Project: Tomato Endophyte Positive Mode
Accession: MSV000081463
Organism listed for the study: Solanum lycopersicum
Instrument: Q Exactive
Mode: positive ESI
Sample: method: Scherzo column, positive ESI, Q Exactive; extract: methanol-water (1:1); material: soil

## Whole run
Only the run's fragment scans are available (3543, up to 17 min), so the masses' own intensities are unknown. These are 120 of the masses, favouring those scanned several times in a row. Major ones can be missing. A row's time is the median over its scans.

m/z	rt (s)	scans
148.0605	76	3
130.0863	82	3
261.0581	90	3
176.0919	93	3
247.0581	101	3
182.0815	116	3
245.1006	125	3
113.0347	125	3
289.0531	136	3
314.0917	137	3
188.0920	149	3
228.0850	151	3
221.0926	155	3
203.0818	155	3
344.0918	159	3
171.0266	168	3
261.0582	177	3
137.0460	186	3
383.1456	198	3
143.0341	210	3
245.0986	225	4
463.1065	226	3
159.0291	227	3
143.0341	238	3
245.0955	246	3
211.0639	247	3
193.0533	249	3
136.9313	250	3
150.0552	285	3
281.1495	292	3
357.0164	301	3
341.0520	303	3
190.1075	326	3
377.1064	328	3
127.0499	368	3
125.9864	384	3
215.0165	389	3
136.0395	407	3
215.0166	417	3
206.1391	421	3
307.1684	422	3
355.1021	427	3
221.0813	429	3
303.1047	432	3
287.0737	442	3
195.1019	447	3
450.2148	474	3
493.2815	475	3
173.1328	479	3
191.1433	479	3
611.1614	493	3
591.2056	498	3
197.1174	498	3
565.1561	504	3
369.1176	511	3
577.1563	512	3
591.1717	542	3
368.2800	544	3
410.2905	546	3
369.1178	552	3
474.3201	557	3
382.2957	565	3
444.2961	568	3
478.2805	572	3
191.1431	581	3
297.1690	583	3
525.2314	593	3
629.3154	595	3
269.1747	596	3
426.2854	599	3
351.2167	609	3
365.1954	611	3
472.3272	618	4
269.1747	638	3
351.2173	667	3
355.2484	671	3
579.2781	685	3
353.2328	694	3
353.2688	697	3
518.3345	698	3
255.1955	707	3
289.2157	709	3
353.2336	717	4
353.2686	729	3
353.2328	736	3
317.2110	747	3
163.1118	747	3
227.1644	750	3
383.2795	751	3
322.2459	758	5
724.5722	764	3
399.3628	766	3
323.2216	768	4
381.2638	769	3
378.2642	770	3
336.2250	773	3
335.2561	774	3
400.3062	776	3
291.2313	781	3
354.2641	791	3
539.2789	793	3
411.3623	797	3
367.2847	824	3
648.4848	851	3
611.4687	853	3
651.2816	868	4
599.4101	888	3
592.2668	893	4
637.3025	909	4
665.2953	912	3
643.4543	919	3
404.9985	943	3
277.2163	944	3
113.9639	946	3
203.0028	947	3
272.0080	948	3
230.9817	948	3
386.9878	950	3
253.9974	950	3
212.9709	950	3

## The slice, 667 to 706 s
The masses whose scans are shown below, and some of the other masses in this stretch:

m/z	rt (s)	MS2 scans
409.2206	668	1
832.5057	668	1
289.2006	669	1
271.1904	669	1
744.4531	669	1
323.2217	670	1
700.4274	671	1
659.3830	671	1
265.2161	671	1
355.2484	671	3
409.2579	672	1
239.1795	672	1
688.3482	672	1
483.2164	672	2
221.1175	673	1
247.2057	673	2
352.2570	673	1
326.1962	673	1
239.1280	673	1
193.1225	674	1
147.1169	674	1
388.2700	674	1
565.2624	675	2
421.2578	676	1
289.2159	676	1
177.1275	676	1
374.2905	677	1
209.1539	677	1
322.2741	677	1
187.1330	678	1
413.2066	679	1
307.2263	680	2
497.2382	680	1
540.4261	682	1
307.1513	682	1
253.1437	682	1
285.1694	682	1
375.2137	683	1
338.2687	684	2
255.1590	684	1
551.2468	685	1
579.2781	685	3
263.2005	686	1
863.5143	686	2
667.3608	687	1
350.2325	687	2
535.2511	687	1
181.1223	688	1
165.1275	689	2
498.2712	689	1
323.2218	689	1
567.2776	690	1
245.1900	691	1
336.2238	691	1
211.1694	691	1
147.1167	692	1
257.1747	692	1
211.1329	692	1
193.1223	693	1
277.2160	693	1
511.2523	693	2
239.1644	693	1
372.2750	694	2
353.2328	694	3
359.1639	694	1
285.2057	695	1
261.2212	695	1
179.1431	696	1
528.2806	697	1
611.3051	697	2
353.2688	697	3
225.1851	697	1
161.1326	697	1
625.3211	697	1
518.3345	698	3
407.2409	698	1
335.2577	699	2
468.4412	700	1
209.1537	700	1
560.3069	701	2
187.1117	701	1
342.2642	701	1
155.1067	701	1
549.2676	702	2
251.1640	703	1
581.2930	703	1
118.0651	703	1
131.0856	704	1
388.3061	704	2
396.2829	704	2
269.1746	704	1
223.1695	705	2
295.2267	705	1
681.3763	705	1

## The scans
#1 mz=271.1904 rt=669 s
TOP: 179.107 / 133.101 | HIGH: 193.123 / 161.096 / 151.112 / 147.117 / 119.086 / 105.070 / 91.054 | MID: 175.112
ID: Peaks explained: 151.112 C10H15O+, 147.117 C11H15+, 133.101 C10H13+. Likely formula C15H26O4 ([M+H]+, ion C15H27O4+). Confidence 1.00.
Structure candidates for C15H26O4 [M+H]+, most likely first: CCOC(=O)C=CCCCCCCCC(=O)OCC (in silico): 0.11 | something else: 0.89

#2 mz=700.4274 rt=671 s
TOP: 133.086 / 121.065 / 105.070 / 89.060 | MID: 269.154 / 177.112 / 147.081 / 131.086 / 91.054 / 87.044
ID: Assigned ions: 121.065 C8H9O+, 105.070 C8H9+, 89.060 C4H9O2+. Likely formula C36H58O12 ([M+NH4]+, ion C36H62NO12+). Confidence 0.96.

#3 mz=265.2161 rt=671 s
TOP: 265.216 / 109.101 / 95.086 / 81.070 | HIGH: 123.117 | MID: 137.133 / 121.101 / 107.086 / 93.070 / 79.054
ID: Fragments: 95.086 C7H11+, 81.070 C6H9+. Ion formula C17H29O2+; adduct and structure open. Confidence 1.00. Class: Fatty Acyls.

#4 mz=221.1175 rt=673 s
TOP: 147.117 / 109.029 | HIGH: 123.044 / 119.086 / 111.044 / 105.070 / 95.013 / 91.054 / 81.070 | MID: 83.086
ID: Assigned ions: 147.117 C11H15+, 109.029 C6H5O2+, 105.070 C8H9+. Ion formula C13H17O3+; adduct and structure open. Confidence 1.00.

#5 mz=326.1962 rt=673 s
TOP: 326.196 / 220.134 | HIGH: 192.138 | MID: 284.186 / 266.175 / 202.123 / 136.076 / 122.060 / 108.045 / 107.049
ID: Peaks explained: 266.175 C15H24NO3+, 220.134 C13H18NO2+, 192.138 C12H18NO+, 122.060 C7H8NO+, 108.045 C6H6NO+, 107.049 C7H7O+. Tentative composition C17H28NO5+. Confidence 0.87.

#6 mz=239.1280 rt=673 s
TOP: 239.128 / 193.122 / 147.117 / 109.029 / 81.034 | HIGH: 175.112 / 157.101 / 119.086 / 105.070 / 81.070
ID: Fragment formulas: 193.122 C12H17O2+, 147.117 C11H15+, 109.029 C6H5O2+. Ion formula C13H19O4+; adduct and structure open. Confidence 1.00.

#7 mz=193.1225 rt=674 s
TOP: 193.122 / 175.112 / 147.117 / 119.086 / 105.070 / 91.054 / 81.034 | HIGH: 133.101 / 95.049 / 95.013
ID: Fragments: 147.117 C11H15+, 105.070 C8H9+, 91.054 C7H7+, 81.034 C5H5O+. Ion formula C12H17O2+; adduct and structure open. May be an in-source fragment. Confidence 1.00.

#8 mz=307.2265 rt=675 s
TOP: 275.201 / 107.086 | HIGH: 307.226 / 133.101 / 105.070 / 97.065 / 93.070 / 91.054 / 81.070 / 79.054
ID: Assigned product ions: 275.201 C18H27O2+, 107.086 C8H11+. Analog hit: FA 18:2;O3 | [M+H-2H2O]+ | delta +14.0157 | +CH2. That gives C19H31O3+. Most simply one more CH2 (methylated form or homolog), position undetermined.

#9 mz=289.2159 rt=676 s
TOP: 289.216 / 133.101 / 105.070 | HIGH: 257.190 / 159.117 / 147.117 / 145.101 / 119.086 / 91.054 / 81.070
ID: Assigned product ions: 147.117 C11H15+, 145.101 C11H13+, 133.101 C10H13+, 119.086 C9H11+, 105.070 C8H9+, 91.054 C7H7+. Ion formula C19H29O2+; adduct and structure open. Confidence 1.00.

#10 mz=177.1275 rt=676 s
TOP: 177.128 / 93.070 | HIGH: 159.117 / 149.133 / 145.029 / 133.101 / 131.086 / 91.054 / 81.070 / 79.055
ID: Assigned ions: 159.117 C12H15+, 93.070 C7H9+, 81.070 C6H9+. Ion formula C12H17O+; adduct and structure open. Confidence 1.00.

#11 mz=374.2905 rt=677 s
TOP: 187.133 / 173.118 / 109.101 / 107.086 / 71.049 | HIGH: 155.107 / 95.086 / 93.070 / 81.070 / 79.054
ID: Peaks explained: 187.133 C10H19O3+, 173.118 C9H17O3+, 109.101 C8H13+, 107.086 C8H11+. Likely formula C20H36O5 ([M+NH4]+, ion C20H40NO5+). Confidence 0.96.

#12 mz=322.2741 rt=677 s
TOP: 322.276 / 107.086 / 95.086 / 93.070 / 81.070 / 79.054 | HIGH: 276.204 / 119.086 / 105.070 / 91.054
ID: Peaks explained: 107.086 C8H11+, 105.070 C8H9+, 95.086 C7H11+, 93.070 C7H9+, 81.070 C6H9+, 79.054 C6H7+. Ion formula C20H36NO2+; adduct and structure open. Confidence 1.00.

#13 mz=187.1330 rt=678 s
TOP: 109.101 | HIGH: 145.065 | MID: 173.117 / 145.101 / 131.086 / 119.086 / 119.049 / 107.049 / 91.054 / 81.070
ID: Fragment formulas: 109.101 C8H13+, 107.049 C7H7O+. Likely formula C10H18O3 ([M+H]+, ion C10H19O3+). Confidence 0.93.
Structure candidates for C10H18O3 [M+H]+, most likely first: Methyl 9-oxononanoate, COC(=O)CCCCCCCC=O: 0.28 | something else: 0.72

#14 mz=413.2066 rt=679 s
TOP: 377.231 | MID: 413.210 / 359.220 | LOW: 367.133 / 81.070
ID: Assigned ions: 377.231 C20H34NaO5+, 81.070 C6H9+. Likely formula C20H35ClO5 ([M+Na]+, ion C20H35ClNaO5+). Confidence 0.94.
Structure candidates for C20H35ClO5 [M+Na]+, most likely first: CCCCC(O)C(O)C=CC1C(O)CC(Cl)C1CCCCCCC(=O)O (in silico): 0.13 | CC(O)CCCC(O)C=CC1C(O)CC(Cl)C1CCCCCCC(=O)O: 0.05 | something else: 0.82

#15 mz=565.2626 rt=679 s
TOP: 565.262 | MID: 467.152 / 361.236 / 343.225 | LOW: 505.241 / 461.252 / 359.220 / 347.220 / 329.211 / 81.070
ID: Assigned product ions: 505.241 C25H38NaO9+, 467.152 C20H28NaO11+, 361.236 C20H34NaO4+, 343.225 C20H32NaO3+. Likely formula C27H42O11 ([M+Na]+, ion C27H42NaO11+). Confidence 0.95.

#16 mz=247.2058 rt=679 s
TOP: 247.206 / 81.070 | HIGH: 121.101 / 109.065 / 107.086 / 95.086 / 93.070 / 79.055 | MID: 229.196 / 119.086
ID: Fragment formulas: 109.065 C7H9O+, 107.086 C8H11+, 95.086 C7H11+, 93.070 C7H9+, 81.070 C6H9+, 79.055 C6H7+. Ion formula C17H27O+; adduct and structure open. Confidence 1.00.

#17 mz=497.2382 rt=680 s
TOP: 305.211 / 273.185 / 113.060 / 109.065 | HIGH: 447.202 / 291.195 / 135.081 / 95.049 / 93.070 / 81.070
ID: Assigned product ions: 305.211 C19H29O3+, 273.185 C18H25O2+, 135.081 C9H11O+, 113.060 C6H9O2+, 109.065 C7H9O+, 95.049 C6H7O+. Ion formula C25H37O10+; adduct and structure open. Confidence 0.99.

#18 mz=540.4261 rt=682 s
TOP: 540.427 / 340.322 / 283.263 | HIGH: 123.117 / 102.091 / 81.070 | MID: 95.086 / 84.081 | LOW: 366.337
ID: Fragments: 340.322 C21H42NO2+, 283.263 C18H35O2+. Ion formula C31H58NO6+; adduct and structure open. Confidence 0.99.

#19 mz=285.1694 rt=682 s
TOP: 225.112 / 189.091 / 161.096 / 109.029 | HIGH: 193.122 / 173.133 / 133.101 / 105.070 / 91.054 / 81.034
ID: Assigned product ions: 225.112 C12H17O4+, 193.122 C12H17O2+, 189.091 C12H13O2+, 173.133 C13H17+, 133.101 C10H13+, 109.029 C6H5O2+. Tentative composition C15H25O5+. Confidence 0.83.

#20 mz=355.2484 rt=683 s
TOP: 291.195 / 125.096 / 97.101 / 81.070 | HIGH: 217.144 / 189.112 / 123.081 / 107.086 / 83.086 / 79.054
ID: Assigned product ions: 291.195 C18H27O3+, 125.096 C8H13O+, 97.101 C7H13+, 81.070 C6H9+. Likely formula C20H34O5 ([M+H]+, ion C20H35O5+). Confidence 0.97.

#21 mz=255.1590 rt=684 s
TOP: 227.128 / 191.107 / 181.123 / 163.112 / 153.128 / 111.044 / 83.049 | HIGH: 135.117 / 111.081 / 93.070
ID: Fragments: 181.123 C11H17O2+, 153.128 C10H17O+, 111.044 C6H7O2+. Likely formula C14H22O4 ([M+H]+, ion C14H23O4+). Confidence 0.97.
Structure candidates for C14H22O4 [M+H]+, most likely first: ethyl 7-(3-hydroxy-5-oxocyclopenten-1-yl)heptanoate, CCOC(=O)CCCCCCC1=CC(O)CC1=O: 0.05 | ethyl 7-(2,5-dioxocyclopentyl)heptanoate, CCOC(=O)CCCCCCC1C(=O)CCC1=O: 0.05 | something else: 0.90

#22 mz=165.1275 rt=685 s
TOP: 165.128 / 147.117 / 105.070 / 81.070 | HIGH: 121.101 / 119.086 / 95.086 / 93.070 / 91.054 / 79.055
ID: Peaks explained: 147.117 C11H15+, 81.070 C6H9+. Ion formula C11H17O+; adduct and structure open. Confidence 1.00. Class: Organooxygen compounds.

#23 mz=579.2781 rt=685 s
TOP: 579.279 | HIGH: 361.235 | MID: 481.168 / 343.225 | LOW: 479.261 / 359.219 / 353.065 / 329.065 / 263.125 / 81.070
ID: Assigned product ions: 481.168 C21H30NaO11+, 361.235 C20H34NaO4+, 343.225 C20H32NaO3+. Likely formula C28H44O11 ([M+Na]+, ion C28H44NaO11+). Confidence 0.98.

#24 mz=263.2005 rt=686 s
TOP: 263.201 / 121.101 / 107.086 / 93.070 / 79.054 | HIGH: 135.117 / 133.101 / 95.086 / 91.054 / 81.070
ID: Fragments: 135.117 C10H15+, 121.101 C9H13+, 107.086 C8H11+, 95.086 C7H11+, 93.070 C7H9+, 79.054 C6H7+. Ion formula C17H27O2+; adduct and structure open. Confidence 1.00.

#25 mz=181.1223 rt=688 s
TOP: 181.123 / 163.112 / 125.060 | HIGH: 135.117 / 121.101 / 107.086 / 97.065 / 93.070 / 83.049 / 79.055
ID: Peaks explained: 163.112 C11H15O+, 135.117 C10H15+, 125.060 C7H9O2+, 121.101 C9H13+, 93.070 C7H9+, 83.049 C5H7O+. Ion formula C11H17O2+; adduct and structure open. Confidence 1.00.

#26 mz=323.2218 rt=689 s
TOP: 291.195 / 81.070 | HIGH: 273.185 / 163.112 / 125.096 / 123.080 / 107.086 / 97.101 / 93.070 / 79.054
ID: Fragments: 123.080 C8H11O+, 97.101 C7H13+, 81.070 C6H9+. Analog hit: FA 18:3;O2 | [M+H-H2O]+ | delta +30.0106 | +CH2O. That gives C19H31O4+. The scaffold is a hypothesis.

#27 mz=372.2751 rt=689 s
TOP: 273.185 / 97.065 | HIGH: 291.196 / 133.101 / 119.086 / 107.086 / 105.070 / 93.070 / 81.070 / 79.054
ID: Assigned ions: 273.185 C18H25O2+, 97.065 C6H9O+, 93.070 C7H9+, 79.054 C6H7+. Likely formula C20H34O5 ([M+NH4]+, ion C20H38NO5+). Confidence 0.94.

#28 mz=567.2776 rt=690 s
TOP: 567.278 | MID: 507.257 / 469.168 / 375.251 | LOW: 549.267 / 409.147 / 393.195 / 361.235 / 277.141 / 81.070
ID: Precursor loses H2O to 549.267, C2H4O2 to 507.257. Peaks explained: 507.257 C25H40NaO9+, 469.168 C20H30NaO11+, 375.251 C21H36NaO4+, 361.235 C20H34NaO4+. Tentative composition C27H44NaO11+. Confidence 0.87.

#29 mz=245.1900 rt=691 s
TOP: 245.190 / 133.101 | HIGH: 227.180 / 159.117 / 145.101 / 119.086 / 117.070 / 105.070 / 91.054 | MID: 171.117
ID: Fragment formulas: 133.101 C10H13+, 105.070 C8H9+. Ion formula C17H25O+; adduct and structure open. Confidence 1.00.

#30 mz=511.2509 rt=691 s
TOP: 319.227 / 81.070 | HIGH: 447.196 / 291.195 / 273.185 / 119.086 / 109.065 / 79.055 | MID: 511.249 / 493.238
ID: Fragment formulas: 319.227 C20H31O3+, 81.070 C6H9+. Ion formula C26H39O10+; adduct and structure open. Confidence 0.98.

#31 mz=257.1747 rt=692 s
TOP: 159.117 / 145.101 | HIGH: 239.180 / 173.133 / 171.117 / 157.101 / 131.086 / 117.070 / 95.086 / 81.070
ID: Fragments: 159.117 C12H15+, 145.101 C11H13+. Likely formula C14H24O4 ([M+H]+, ion C14H25O4+). Confidence 0.91.

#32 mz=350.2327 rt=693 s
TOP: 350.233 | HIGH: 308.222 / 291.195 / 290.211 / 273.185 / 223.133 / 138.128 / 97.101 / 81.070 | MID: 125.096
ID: Assigned product ions: 308.222 C18H30NO3+, 291.195 C18H27O3+, 290.211 C18H28NO2+, 273.185 C18H25O2+, 97.101 C7H13+, 81.070 C6H9+. Ion formula C20H32NO4+; adduct and structure open. Confidence 0.99.

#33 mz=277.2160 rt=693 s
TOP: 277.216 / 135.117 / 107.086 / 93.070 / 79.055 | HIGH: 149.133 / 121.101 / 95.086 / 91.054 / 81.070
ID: Fragment formulas: 135.117 C10H15+, 107.086 C8H11+, 93.070 C7H9+, 79.055 C6H7+. Ion formula C18H29O2+; adduct and structure open. Confidence 1.00.

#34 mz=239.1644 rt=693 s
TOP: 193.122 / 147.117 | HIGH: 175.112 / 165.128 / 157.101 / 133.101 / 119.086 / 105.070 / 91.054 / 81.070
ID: Comes out with scan 31, and the two masses fit one molecule, C14H24O4, as [M+H]+ there and [M+H-H2O]+ here. The ion is then C14H23O3+.

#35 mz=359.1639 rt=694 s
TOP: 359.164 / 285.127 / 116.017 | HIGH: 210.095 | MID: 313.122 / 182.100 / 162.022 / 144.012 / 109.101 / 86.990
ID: Assigned product ions: 313.122 C14H21N2O4S+, 285.127 C13H21N2O3S+, 210.095 C11H16NOS+, 162.022 C5H8NO3S+, 144.012 C5H6NO2S+, 116.017 C4H6NOS+. Likely formula C16H26N2O5S ([M+H]+, ion C16H27N2O5S+). Confidence 0.93.

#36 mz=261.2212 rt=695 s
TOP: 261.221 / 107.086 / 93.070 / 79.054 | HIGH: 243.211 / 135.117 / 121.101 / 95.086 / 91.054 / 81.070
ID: Peaks explained: 243.211 C18H27+, 121.101 C9H13+, 107.086 C8H11+, 93.070 C7H9+, 81.070 C6H9+, 79.054 C6H7+. Ion formula C18H29O+; adduct and structure open. Confidence 1.00.

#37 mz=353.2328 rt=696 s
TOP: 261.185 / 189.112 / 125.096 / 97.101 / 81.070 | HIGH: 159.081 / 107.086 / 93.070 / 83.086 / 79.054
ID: Ion formula C20H33O5+; adduct and structure open. Another ion of the same compound would help confirm this. Confidence 0.94.

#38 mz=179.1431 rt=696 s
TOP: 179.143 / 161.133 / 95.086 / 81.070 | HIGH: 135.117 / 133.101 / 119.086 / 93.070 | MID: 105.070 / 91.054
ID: Assigned product ions: 161.133 C12H17+, 119.086 C9H11+, 95.086 C7H11+, 81.070 C6H9+. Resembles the [M+H-2H2O]+ spectrum of 10-Hydroxydecanoic acid (O=C(O)CCCCCCCCCO, m/z 153.1274); the precursor differs by +C2H2. That gives C12H19O+. Suggests C2H2 more (two carbons and a double bond). The link is tentative.

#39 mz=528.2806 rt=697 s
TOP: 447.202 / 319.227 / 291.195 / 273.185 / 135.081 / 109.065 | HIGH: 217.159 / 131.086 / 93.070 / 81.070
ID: Fragment formulas: 447.202 C24H31O8+, 319.227 C20H31O3+, 291.195 C18H27O3+, 273.185 C18H25O2+, 135.081 C9H11O+, 109.065 C7H9O+. Likely formula C26H38O10 ([M+NH4]+, ion C26H42NO10+). Confidence 0.99.

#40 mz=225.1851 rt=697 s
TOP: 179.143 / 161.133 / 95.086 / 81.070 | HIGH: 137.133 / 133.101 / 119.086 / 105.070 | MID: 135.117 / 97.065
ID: Ion formula C14H25O2+; adduct and structure open. Confidence 1.00.

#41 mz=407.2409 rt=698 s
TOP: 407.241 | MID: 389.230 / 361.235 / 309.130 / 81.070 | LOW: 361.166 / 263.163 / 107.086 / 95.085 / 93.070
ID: Assigned product ions: 389.230 C21H34NaO5+, 361.235 C20H34NaO4+, 309.130 C14H22NaO6+. Likely formula C21H36O6 ([M+Na]+, ion C21H36NaO6+). Confidence 0.93.

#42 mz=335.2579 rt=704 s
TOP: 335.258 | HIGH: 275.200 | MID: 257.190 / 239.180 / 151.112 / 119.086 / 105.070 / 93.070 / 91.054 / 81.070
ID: Assigned ions: 275.200 C18H27O2+, 257.190 C18H25O+, 151.112 C10H15O+, 119.086 C9H11+, 105.070 C8H9+, 93.070 C7H9+. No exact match. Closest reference: FA 18:2;O3 ([M+H-2H2O]+ 293.2111), shifted by +42.0470 (+C3H6). That gives C21H35O3+. Most simply C3H6 more (longer chain), position undetermined. The link is tentative.

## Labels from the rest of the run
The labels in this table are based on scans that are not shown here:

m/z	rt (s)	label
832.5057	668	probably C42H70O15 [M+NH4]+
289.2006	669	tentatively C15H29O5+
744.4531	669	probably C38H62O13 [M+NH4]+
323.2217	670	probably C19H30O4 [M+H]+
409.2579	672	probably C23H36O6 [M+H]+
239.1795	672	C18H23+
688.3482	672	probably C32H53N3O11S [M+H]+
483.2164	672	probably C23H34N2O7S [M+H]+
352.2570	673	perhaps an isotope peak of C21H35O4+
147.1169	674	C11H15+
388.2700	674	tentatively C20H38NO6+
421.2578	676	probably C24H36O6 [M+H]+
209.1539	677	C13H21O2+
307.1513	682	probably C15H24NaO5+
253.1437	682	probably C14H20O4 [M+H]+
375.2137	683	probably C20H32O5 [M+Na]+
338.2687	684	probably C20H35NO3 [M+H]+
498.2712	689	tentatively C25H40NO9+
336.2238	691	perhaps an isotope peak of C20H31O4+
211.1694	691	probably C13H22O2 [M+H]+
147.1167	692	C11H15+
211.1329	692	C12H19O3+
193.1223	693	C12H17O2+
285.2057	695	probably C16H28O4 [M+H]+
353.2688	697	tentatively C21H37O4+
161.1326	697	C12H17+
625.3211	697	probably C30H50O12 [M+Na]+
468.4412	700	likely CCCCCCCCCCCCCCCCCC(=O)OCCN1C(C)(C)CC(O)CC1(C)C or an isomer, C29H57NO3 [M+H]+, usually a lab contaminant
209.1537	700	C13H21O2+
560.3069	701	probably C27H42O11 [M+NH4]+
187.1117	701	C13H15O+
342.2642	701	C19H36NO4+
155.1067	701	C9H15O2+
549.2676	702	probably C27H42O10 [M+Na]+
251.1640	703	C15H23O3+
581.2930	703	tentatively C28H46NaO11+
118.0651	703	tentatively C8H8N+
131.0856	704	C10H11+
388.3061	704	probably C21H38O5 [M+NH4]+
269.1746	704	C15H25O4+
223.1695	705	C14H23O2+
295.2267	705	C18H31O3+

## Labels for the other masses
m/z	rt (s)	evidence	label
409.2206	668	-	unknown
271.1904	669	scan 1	probably C15H26O4 [M+H]+
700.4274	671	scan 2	probably C36H58O12 [M+NH4]+
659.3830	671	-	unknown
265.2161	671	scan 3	C17H29O2+
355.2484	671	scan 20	probably C20H34O5 [M+H]+
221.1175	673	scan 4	C13H17O3+
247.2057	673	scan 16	C17H27O+
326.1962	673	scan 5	tentatively C17H28NO5+
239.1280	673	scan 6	C13H19O4+
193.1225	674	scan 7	C12H17O2+
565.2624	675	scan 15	probably C27H42O11 [M+Na]+
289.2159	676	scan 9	C19H29O2+
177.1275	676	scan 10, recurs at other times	C12H17O+ (perhaps background, or a peak's tail)
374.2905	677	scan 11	probably C20H36O5 [M+NH4]+
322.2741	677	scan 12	C20H36NO2+
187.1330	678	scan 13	probably C10H18O3 [M+H]+
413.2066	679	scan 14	probably C20H35ClO5 [M+Na]+
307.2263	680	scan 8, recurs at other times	C19H31O3+ (perhaps background, or a peak's tail)
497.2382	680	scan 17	C25H37O10+
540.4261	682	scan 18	C31H58NO6+
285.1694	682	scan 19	tentatively C15H25O5+
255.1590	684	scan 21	probably C14H22O4 [M+H]+
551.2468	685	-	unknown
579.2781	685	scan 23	probably C28H44O11 [M+Na]+
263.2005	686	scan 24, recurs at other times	C17H27O2+ (perhaps background, or a peak's tail)
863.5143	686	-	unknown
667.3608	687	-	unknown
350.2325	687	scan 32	C20H32NO4+
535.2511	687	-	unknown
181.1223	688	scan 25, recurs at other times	C11H17O2+ (perhaps background, or a peak's tail)
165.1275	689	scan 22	C11H17O+
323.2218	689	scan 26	C19H31O4+
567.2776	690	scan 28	tentatively C27H44NaO11+
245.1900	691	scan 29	C17H25O+
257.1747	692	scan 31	probably C14H24O4 [M+H]+
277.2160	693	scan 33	C18H29O2+
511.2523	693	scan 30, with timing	probably [M+H]+ of the molecule that gives 528.2806 (C26H38O10)
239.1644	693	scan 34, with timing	probably [M+H-H2O]+ of the molecule that gives 257.1747 (C14H24O4)
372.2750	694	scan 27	probably C20H34O5 [M+NH4]+
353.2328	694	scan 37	probably C20H33O5+
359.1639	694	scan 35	probably C16H26N2O5S [M+H]+
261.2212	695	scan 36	C18H29O+
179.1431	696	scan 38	C12H19O+
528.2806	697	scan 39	probably C26H38O10 [M+NH4]+
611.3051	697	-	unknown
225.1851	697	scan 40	C14H25O2+
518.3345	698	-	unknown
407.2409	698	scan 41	probably C21H36O6 [M+Na]+
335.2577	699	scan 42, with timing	probably [M+H-2H2O]+ of the molecule that gives 388.3061 (C21H38O5)
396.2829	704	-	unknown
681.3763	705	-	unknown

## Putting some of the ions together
- At 692 s, 2 masses probably come from one molecule, C14H24O4: 257.1747 [M+H]+ and 239.1644 [M+H-H2O]+.
- At 697 s, 2 masses probably come from one molecule, C26H38O10: 528.2806 [M+NH4]+ and 511.2523 [M+H]+.
- At 704 s, 2 masses probably come from one molecule, C21H38O5: 388.3061 [M+NH4]+ and 335.2577 [M+H-2H2O]+.